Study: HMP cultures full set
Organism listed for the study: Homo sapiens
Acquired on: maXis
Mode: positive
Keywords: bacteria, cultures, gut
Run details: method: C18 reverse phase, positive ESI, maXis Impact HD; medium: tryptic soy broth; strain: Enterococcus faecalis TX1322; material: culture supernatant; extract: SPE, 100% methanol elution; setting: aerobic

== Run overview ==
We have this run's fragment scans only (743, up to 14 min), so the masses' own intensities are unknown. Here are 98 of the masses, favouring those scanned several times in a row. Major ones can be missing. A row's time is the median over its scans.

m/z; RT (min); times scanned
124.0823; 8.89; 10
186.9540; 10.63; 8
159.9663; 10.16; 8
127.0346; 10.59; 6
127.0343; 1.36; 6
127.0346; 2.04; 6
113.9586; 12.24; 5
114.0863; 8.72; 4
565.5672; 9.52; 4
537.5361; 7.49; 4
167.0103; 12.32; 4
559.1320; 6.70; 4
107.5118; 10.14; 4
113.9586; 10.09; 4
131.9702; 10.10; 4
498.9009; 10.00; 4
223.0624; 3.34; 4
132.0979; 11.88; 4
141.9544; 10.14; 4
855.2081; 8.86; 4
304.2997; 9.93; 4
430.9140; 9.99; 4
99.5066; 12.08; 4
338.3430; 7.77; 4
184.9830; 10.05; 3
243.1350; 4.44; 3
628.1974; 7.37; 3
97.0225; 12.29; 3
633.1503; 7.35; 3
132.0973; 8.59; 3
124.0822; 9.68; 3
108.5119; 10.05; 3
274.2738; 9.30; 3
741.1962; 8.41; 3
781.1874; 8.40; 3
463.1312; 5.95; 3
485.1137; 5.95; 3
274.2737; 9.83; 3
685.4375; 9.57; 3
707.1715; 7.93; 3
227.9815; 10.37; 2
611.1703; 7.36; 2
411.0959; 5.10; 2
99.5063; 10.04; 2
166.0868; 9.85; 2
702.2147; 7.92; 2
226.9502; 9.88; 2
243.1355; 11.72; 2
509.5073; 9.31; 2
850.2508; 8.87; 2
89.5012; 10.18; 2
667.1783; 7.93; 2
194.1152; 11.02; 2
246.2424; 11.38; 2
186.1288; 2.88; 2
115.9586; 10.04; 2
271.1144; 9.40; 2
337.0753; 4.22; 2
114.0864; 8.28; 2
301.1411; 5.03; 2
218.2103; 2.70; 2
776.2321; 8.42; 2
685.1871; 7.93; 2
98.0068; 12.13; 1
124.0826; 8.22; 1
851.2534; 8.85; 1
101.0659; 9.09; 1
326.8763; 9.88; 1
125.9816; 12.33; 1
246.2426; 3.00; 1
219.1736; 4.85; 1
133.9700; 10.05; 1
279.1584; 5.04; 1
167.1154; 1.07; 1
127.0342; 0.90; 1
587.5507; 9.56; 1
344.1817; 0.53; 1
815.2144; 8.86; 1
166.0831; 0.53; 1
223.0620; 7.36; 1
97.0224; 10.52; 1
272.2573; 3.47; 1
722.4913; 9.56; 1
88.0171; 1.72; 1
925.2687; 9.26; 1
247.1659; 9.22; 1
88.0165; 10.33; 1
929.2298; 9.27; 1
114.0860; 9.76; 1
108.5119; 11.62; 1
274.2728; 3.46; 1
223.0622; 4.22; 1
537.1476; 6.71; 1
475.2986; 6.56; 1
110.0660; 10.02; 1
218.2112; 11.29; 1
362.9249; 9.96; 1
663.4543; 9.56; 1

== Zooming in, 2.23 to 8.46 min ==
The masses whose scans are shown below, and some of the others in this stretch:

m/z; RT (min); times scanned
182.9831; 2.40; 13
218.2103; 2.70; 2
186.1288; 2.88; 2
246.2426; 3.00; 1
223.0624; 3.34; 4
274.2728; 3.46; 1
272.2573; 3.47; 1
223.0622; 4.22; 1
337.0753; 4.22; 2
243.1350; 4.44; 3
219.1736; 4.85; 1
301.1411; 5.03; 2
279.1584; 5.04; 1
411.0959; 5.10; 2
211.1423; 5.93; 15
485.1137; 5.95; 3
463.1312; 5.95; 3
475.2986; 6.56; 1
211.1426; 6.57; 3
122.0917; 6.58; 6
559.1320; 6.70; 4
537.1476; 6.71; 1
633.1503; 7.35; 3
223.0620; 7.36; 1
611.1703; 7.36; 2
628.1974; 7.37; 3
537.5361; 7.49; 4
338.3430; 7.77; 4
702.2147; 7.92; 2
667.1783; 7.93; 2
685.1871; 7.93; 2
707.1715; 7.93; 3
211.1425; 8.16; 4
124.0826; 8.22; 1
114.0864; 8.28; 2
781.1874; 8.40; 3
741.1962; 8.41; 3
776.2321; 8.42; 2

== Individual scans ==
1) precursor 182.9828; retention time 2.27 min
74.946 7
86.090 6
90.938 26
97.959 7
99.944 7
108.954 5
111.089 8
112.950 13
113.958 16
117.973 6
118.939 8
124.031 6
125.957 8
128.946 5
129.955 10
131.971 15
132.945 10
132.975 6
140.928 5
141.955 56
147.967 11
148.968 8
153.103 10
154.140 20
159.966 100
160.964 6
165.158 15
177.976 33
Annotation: Reads as inorganic or metal-containing ion.

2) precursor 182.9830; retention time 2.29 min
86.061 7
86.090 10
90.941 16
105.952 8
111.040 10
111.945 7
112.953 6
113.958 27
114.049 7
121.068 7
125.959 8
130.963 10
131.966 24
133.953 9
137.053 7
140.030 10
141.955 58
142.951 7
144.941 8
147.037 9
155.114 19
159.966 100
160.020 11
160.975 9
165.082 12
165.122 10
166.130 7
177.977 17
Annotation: Reads as inorganic or metal-containing ion. A better scan would help confirm this.

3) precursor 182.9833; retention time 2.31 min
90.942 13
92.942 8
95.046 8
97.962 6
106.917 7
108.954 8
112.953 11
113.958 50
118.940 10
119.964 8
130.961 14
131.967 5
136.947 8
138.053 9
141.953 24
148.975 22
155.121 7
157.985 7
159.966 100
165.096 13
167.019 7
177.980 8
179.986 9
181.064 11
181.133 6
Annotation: Reads as inorganic or metal-containing ion.

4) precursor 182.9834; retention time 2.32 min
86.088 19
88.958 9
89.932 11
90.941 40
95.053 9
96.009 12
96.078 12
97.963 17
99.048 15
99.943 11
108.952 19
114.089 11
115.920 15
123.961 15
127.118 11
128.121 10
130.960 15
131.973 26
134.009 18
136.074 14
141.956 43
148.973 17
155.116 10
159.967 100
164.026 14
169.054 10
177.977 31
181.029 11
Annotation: Reads as inorganic or metal-containing ion. A better scan would help confirm this.

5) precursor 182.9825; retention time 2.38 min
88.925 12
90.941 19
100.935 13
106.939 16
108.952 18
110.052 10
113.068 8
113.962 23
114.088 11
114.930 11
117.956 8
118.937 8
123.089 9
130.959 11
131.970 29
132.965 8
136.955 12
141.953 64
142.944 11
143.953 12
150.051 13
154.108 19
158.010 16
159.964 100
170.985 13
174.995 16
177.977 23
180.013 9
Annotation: Reads as inorganic or metal-containing ion. A better scan would help confirm this.

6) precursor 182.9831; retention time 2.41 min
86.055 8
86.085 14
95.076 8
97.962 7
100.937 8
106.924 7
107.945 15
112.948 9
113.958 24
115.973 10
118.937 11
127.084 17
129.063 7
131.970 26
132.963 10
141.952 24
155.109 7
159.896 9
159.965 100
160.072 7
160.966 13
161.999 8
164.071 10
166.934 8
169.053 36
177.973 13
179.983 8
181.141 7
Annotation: Reads as inorganic or metal-containing ion. A better scan would help confirm this.

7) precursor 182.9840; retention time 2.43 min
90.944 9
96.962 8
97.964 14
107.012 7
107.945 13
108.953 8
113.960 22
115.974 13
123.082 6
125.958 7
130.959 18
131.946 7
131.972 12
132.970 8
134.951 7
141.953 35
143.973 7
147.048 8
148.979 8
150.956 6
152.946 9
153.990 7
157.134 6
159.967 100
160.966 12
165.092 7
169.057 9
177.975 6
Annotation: Reads as inorganic or metal-containing ion. A better scan would help confirm this.

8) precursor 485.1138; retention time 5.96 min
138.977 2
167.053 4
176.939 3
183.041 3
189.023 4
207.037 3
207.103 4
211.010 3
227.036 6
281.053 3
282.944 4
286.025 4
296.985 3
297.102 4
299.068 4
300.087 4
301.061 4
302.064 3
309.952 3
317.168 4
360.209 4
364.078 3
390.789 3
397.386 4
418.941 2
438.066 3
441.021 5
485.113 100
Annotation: Ion formula probably C23H21F3N2NaO3S+. This ion alone may not settle the call.
Peak formulas, by exact mass:
- 138.977: C2HF2N2OS+
- 485.113: C23H21F3N2NaO3S+ precursor

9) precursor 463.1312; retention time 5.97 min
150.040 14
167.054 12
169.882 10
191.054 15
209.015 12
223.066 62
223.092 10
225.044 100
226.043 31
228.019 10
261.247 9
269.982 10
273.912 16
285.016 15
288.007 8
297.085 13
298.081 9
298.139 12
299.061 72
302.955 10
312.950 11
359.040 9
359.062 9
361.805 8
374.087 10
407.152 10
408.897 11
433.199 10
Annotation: Reads as siloxane background ion.

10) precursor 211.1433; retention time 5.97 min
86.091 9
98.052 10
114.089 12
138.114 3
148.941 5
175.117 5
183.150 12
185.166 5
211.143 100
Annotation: Ion formula probably C11H19N2O2+.

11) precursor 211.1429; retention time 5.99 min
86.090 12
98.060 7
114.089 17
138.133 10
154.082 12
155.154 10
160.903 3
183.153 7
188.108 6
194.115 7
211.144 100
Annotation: Ion formula probably C11H19N2O2+.

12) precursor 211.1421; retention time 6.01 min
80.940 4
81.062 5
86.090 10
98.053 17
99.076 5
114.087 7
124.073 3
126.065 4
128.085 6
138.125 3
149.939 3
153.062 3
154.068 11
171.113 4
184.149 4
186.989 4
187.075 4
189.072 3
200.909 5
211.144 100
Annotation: The ion is C11H19N2O2+. A better scan would help confirm this.

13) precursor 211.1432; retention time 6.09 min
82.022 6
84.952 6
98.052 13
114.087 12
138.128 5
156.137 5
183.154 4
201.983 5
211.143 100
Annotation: Ion formula probably C11H19N2O2+.

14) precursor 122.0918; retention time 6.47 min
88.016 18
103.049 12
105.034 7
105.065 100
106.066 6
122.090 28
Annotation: Ion formula probably C3H12N3O2+. A better scan would help confirm this.
Peak formulas, by exact mass:
- 105.065: C3H9N2O2+ loss of NH3

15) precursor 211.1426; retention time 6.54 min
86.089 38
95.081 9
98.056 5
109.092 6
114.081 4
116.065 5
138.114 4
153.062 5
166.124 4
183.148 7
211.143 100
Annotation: Ion formula probably C11H19N2O2+. A better scan would help confirm this.

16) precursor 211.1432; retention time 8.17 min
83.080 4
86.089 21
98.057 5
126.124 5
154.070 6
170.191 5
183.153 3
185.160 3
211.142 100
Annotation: Ion formula probably C11H19N2O2+.

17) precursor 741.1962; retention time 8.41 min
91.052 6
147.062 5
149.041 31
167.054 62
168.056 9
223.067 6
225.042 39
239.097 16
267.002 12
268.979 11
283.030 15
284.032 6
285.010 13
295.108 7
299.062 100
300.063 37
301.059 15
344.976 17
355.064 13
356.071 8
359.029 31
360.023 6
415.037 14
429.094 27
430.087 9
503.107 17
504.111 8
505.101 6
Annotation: Reads as siloxane background ion.

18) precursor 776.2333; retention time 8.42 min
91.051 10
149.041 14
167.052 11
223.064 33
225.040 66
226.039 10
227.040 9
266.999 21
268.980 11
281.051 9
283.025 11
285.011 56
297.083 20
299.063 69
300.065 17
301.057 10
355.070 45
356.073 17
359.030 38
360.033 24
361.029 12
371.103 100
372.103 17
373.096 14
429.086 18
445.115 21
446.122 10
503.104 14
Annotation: Reads as siloxane background ion. A better scan would help confirm this.

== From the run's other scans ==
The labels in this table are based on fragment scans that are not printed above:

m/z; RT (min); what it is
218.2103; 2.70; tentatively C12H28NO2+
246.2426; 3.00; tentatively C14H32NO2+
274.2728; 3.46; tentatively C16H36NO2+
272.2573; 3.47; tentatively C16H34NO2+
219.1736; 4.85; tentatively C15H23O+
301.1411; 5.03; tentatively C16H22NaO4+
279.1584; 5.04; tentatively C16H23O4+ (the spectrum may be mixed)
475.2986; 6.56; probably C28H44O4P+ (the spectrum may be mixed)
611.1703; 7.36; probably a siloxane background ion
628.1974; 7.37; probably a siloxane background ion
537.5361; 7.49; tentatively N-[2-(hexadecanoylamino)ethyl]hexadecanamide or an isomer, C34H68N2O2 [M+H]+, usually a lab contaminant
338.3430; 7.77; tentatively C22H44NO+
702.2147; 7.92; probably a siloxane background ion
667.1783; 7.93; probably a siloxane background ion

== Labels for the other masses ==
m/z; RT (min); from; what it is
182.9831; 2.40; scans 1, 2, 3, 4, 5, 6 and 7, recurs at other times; probably an inorganic or metal-containing ion (perhaps background, or a peak's tail)
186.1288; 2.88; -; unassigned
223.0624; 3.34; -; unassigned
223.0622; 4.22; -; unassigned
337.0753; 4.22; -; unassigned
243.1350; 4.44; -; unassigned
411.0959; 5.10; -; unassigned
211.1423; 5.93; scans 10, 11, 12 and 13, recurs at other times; tentatively C11H19N2O2+ (perhaps background, or a peak's tail)
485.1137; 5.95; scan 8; tentatively C23H21F3N2NaO3S+
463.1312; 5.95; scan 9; probably a siloxane background ion
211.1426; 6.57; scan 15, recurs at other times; tentatively C11H19N2O2+ (perhaps background, or a peak's tail)
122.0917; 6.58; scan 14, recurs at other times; tentatively C3H12N3O2+ (perhaps background, or a peak's tail)
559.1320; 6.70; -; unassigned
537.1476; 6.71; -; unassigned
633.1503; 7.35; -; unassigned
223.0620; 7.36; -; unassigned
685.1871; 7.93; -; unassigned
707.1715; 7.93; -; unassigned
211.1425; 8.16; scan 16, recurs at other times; tentatively C11H19N2O2+ (perhaps background, or a peak's tail)
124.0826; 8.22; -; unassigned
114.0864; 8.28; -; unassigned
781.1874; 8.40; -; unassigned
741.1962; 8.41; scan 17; probably a siloxane background ion
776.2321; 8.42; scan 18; probably a siloxane background ion